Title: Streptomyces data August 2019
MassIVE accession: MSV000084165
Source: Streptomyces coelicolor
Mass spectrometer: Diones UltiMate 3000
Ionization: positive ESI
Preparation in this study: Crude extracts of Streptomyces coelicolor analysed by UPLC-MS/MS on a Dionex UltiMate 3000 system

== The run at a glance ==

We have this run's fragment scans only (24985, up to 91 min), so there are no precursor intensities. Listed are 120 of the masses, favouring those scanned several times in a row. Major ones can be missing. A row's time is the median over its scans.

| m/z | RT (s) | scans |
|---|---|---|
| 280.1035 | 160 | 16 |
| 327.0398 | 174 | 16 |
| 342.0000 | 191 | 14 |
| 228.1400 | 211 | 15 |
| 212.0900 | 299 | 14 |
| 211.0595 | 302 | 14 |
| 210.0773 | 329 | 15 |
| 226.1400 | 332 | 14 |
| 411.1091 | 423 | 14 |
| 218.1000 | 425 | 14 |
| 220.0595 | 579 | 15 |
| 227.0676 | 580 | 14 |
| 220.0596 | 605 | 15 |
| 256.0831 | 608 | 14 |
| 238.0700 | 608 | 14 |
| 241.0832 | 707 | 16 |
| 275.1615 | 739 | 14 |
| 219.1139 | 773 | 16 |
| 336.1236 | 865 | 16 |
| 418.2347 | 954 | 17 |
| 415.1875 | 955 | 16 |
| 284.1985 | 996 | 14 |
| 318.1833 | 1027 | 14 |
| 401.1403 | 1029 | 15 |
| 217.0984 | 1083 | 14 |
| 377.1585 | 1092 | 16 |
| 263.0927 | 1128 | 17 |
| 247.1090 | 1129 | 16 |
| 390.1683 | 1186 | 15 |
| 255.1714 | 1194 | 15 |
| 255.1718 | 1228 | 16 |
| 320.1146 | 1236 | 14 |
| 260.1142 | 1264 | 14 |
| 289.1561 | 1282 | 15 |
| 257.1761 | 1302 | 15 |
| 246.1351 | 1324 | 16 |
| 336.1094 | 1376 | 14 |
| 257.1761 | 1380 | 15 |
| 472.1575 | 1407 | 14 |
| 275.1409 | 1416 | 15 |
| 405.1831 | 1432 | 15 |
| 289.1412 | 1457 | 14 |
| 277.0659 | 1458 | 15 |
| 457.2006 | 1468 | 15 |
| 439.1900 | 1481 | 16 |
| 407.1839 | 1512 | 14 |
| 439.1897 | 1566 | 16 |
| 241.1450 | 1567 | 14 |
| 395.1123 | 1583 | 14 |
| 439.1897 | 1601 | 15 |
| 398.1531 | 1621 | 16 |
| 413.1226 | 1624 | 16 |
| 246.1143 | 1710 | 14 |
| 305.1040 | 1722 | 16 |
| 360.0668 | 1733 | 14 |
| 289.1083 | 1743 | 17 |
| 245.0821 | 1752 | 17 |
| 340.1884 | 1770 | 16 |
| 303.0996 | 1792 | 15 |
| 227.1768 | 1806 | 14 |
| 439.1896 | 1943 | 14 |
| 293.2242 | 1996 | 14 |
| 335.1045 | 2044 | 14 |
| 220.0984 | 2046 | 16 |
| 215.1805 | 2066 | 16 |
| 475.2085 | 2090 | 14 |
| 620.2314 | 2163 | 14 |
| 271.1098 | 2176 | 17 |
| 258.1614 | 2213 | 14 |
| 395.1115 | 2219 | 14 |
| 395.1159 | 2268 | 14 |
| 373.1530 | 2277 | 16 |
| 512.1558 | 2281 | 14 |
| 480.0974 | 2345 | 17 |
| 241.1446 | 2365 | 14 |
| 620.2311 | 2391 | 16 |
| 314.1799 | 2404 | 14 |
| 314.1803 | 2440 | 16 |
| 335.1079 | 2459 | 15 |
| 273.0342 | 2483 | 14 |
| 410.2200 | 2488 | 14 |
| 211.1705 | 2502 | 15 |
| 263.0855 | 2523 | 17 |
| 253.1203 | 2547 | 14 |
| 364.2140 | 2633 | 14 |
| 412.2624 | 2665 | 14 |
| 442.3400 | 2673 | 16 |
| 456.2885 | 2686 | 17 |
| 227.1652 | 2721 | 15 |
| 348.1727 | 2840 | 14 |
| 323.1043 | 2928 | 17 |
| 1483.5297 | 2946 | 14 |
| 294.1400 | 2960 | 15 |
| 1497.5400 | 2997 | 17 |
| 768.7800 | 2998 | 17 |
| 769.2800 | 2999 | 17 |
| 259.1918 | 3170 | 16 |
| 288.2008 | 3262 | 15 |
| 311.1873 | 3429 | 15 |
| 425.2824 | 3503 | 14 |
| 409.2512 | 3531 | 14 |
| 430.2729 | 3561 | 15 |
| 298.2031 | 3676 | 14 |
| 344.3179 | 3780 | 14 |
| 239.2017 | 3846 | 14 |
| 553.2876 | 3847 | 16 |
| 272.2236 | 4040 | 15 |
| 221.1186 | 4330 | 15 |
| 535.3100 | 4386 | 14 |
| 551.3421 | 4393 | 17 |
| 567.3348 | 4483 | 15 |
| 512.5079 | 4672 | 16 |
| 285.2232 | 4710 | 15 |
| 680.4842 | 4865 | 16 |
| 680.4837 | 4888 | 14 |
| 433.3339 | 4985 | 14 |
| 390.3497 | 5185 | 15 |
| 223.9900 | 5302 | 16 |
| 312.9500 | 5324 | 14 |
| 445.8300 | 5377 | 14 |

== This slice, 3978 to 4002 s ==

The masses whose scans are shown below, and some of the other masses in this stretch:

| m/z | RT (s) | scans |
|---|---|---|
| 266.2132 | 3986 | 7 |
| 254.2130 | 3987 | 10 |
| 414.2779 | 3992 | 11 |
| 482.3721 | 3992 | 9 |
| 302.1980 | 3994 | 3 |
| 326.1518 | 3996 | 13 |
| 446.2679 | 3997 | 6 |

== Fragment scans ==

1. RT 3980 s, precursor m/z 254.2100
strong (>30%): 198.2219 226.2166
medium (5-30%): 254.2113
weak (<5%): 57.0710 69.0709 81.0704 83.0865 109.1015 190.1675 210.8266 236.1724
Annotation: Ion formula probably C15H28NO2+. (p = 0.76).
Peaks: 198.2219 = C13H28N+; 226.2166 = C14H28NO+; 254.2113 = C15H28NO2+ (precursor)

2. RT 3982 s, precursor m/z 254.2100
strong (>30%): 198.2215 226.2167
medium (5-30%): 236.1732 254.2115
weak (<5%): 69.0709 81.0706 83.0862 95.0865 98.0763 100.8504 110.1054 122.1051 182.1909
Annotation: Ion formula probably C15H28NO2+. (p = 0.76).
Peaks: 69.0709 = C5H9+; 198.2215 = C13H28N+; 226.2167 = C14H28NO+; 254.2115 = C15H28NO2+ (precursor)

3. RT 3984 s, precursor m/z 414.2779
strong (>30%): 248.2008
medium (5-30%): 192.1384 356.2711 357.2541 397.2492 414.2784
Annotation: C24H36N3O3+; most likely C24H35N3O3 as [M+H]+. No structure assigned. (p = 0.78).
Peaks: 192.1384 = C12H18NO+; 248.2008 = C16H26NO+; 356.2711 = C22H34N3O+; 357.2541 = C22H33N2O2+; 397.2492 = C24H33N2O3+; 414.2784 = C24H36N3O3+ (precursor)

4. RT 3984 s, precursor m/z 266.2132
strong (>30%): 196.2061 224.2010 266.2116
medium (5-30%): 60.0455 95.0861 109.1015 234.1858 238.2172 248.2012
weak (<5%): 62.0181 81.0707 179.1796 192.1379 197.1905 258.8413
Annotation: Ion formula C16H28NO2+; adduct and structure open. (p = 0.93).
Peaks: 60.0455 = C2H6NO+; 95.0861 = C7H11+; 109.1015 = C8H13+; 179.1796 = C13H23+; 196.2061 = C13H26N+; 224.2010 = C14H26NO+; 234.1858 = C15H24NO+; 238.2172 = C15H28NO+; 248.2012 = C16H26NO+; 266.2116 = C16H28NO2+ (precursor)

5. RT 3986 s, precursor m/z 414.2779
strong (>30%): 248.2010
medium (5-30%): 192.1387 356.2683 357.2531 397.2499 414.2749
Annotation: C24H36N3O3+; most likely C24H35N3O3 as [M+H]+. No structure assigned. (p = 0.78).
Peaks: 192.1387 = C12H18NO+; 248.2010 = C16H26NO+; 357.2531 = C22H33N2O2+; 397.2499 = C24H33N2O3+; 414.2749 = C24H36N3O3+ (precursor)

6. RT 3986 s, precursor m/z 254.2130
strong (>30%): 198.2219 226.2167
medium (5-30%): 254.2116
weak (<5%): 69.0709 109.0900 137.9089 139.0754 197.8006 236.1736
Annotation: Ion formula probably C15H28NO2+. (p = 0.68).
Peaks: 198.2219 = C13H28N+; 226.2167 = C14H28NO+; 254.2116 = C15H28NO2+ (precursor)

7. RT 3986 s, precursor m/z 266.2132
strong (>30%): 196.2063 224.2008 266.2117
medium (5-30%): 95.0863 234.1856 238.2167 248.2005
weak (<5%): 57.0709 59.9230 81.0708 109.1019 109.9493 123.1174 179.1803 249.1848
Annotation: Ion formula C16H28NO2+; adduct and structure open. (p = 0.93).
Peaks: 95.0863 = C7H11+; 179.1803 = C13H23+; 196.2063 = C13H26N+; 224.2008 = C14H26NO+; 234.1856 = C15H24NO+; 238.2167 = C15H28NO+; 248.2005 = C16H26NO+; 266.2117 = C16H28NO2+ (precursor)

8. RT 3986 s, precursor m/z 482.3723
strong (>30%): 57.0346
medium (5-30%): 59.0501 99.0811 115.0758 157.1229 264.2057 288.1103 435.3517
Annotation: C24H52NO8+; most likely C24H48O8 as [M+NH4]+. No structure assigned. (p = 0.85). Likely class: Organooxygen compounds.
Peaks: 57.0346 = C3H5O+; 59.0501 = C3H7O+; 99.0811 = C6H11O+; 115.0758 = C6H11O2+; 157.1229 = C9H17O2+
Candidates for C24H48O8 [M+NH4]+, with the chance of each: C=CCOCC(C)OCC(C)OCC(C)OCC(C)OCC(C)OCC(C)OCC(C)O (in silico) (22%); not listed (78%)

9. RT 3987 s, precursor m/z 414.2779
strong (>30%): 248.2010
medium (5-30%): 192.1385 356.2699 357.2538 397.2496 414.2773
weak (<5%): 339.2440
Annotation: C24H36N3O3+; most likely C24H35N3O3 as [M+H]+. No structure assigned. (p = 0.78).
Peaks: 192.1385 = C12H18NO+; 248.2010 = C16H26NO+; 356.2699 = C22H34N3O+; 357.2538 = C22H33N2O2+; 397.2496 = C24H33N2O3+; 414.2773 = C24H36N3O3+ (precursor)

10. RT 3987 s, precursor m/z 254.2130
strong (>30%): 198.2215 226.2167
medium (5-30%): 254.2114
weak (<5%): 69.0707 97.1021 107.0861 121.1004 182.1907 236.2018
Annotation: Ion formula probably C15H28NO2+. (p = 0.68).
Peaks: 198.2215 = C13H28N+; 226.2167 = C14H28NO+; 254.2114 = C15H28NO2+ (precursor)

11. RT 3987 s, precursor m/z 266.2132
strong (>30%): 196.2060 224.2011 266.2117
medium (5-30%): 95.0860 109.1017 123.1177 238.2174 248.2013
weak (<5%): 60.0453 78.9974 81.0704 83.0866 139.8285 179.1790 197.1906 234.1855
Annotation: Ion formula C16H28NO2+; adduct and structure open. (p = 0.93).
Peaks: 95.0860 = C7H11+; 109.1017 = C8H13+; 123.1177 = C9H15+; 179.1790 = C13H23+; 196.2060 = C13H26N+; 224.2011 = C14H26NO+; 234.1855 = C15H24NO+; 238.2174 = C15H28NO+; 248.2013 = C16H26NO+; 266.2117 = C16H28NO2+ (precursor)

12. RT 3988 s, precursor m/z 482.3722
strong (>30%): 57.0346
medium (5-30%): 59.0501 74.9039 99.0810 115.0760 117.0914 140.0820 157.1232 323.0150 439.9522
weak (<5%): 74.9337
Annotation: C24H52NO8+; most likely C24H48O8 as [M+NH4]+. No structure assigned. (p = 0.85). Likely class: Organooxygen compounds.
Peaks: 57.0346 = C3H5O+; 59.0501 = C3H7O+; 99.0810 = C6H11O+; 115.0760 = C6H11O2+; 117.0914 = C6H13O2+; 157.1232 = C9H17O2+
Candidates for C24H48O8 [M+NH4]+, with the chance of each: C=CCOCC(C)OCC(C)OCC(C)OCC(C)OCC(C)OCC(C)OCC(C)O (in silico) (22%); not listed (78%)

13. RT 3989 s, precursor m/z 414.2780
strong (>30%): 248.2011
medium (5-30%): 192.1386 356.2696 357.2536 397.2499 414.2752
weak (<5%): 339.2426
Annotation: C24H36N3O3+; most likely C24H35N3O3 as [M+H]+. No structure assigned. (p = 0.78).
Peaks: 192.1386 = C12H18NO+; 248.2011 = C16H26NO+; 356.2696 = C22H34N3O+; 357.2536 = C22H33N2O2+; 397.2499 = C24H33N2O3+; 414.2752 = C24H36N3O3+ (precursor)

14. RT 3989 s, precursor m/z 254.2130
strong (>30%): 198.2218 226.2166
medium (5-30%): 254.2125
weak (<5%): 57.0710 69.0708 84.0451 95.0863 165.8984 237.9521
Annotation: Ion formula probably C15H28NO2+. (p = 0.68).
Peaks: 84.0451 = C4H6NO+; 198.2218 = C13H28N+; 226.2166 = C14H28NO+; 254.2125 = C15H28NO2+ (precursor)

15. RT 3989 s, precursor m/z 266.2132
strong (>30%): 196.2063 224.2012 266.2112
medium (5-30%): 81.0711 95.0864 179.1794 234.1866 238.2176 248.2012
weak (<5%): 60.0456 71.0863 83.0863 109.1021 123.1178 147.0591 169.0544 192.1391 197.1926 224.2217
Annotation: Ion formula C16H28NO2+; adduct and structure open. (p = 0.93).
Peaks: 95.0864 = C7H11+; 109.1021 = C8H13+; 179.1794 = C13H23+; 192.1391 = C12H18NO+; 196.2063 = C13H26N+; 224.2012 = C14H26NO+; 234.1866 = C15H24NO+; 238.2176 = C15H28NO+; 248.2012 = C16H26NO+; 266.2112 = C16H28NO2+ (precursor)

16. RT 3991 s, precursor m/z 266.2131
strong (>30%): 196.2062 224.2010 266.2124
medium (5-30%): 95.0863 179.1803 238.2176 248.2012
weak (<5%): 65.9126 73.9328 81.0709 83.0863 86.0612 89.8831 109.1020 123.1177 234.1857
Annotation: Ion formula C16H28NO2+; adduct and structure open. (p = 0.93).
Peaks: 95.0863 = C7H11+; 109.1020 = C8H13+; 123.1177 = C9H15+; 179.1803 = C13H23+; 196.2062 = C13H26N+; 224.2010 = C14H26NO+; 238.2176 = C15H28NO+; 248.2012 = C16H26NO+; 266.2124 = C16H28NO2+ (precursor)

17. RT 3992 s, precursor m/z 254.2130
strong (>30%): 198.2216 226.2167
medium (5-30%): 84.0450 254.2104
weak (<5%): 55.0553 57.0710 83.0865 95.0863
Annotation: Ion formula probably C15H28NO2+. (p = 0.68).
Peaks: 57.0710 = C4H9+; 84.0450 = C4H6NO+; 198.2216 = C13H28N+; 226.2167 = C14H28NO+; 254.2104 = C15H28NO2+ (precursor)

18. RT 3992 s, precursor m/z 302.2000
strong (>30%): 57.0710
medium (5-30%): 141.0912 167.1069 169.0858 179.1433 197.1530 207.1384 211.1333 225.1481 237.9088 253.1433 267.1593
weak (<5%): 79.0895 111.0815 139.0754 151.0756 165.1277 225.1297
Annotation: C15H28NO5+; most likely C15H24O5 as [M+NH4]+. No structure assigned. (p = 0.98).
Peaks: 57.0710 = C4H9+; 141.0912 = C8H13O2+; 167.1069 = C10H15O2+; 169.0858 = C9H13O3+; 179.1433 = C12H19O+; 197.1530 = C12H21O2+; 207.1384 = C13H19O2+; 211.1333 = C12H19O3+; 225.1481 = C13H21O3+; 253.1433 = C14H21O4+; 267.1593 = C15H23O4+

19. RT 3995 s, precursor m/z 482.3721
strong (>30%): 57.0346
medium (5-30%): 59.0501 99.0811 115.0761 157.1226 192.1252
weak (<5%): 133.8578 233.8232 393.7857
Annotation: C24H52NO8+; most likely C24H48O8 as [M+NH4]+. No structure assigned. (p = 0.85). Likely class: Organooxygen compounds.
Peaks: 57.0346 = C3H5O+; 59.0501 = C3H7O+; 99.0811 = C6H11O+; 115.0761 = C6H11O2+; 157.1226 = C9H17O2+
Candidates for C24H48O8 [M+NH4]+, with the chance of each: C=CCOCC(C)OCC(C)OCC(C)OCC(C)OCC(C)OCC(C)OCC(C)O (in silico) (22%); not listed (78%)

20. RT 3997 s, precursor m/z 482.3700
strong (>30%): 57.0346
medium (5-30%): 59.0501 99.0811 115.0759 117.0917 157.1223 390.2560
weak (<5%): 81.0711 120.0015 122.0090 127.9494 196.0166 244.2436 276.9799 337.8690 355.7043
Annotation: C24H52NO8+; most likely C24H48O8 as [M+NH4]+. No structure assigned. (p = 0.86). Likely class: Organooxygen compounds.
Peaks: 57.0346 = C3H5O+; 59.0501 = C3H7O+; 81.0711 = C6H9+; 99.0811 = C6H11O+; 115.0759 = C6H11O2+; 117.0917 = C6H13O2+; 157.1223 = C9H17O2+
Candidates for C24H48O8 [M+NH4]+, with the chance of each: C=CCOCC(C)OCC(C)OCC(C)OCC(C)OCC(C)OCC(C)OCC(C)O (in silico) (22%); not listed (78%)

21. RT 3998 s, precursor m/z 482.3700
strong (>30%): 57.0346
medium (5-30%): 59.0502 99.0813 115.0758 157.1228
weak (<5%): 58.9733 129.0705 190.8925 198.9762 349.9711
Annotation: C24H52NO8+; most likely C24H48O8 as [M+NH4]+. No structure assigned. (p = 0.85). Likely class: Organooxygen compounds.
Peaks: 57.0346 = C3H5O+; 59.0502 = C3H7O+; 99.0813 = C6H11O+; 115.0758 = C6H11O2+; 129.0705 = C10H9+; 157.1228 = C9H17O2+
Candidates for C24H48O8 [M+NH4]+, with the chance of each: C=CCOCC(C)OCC(C)OCC(C)OCC(C)OCC(C)OCC(C)OCC(C)O (in silico) (22%); not listed (78%)

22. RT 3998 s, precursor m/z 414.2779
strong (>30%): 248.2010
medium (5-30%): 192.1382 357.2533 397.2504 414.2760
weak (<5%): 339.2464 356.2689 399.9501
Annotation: C24H36N3O3+; most likely C24H35N3O3 as [M+H]+. No structure assigned. (p = 0.78).
Peaks: 192.1382 = C12H18NO+; 248.2010 = C16H26NO+; 357.2533 = C22H33N2O2+; 397.2504 = C24H33N2O3+; 414.2760 = C24H36N3O3+ (precursor)

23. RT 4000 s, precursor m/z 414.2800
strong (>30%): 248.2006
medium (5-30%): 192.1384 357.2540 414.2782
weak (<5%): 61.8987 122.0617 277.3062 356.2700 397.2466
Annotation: C24H36N3O3+; most likely C24H35N3O3 as [M+H]+. No structure assigned. (p = 0.78).
Peaks: 192.1384 = C12H18NO+; 248.2006 = C16H26NO+; 357.2540 = C22H33N2O2+; 414.2782 = C24H36N3O3+ (precursor)

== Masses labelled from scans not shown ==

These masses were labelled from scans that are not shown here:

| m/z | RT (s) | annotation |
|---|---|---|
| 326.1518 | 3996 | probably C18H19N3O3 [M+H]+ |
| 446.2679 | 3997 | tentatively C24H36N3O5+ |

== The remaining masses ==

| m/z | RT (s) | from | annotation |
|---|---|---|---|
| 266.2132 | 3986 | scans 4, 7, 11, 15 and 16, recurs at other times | C16H28NO2+ (perhaps background, or a peak's tail) |
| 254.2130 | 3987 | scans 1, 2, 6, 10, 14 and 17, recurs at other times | tentatively C15H28NO2+ (perhaps background, or a peak's tail) |
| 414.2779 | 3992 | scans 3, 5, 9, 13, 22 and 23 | probably C24H35N3O3 [M+H]+ |
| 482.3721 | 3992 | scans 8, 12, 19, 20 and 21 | probably C24H48O8 [M+NH4]+ |
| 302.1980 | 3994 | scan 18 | probably C15H24O5 [M+NH4]+ |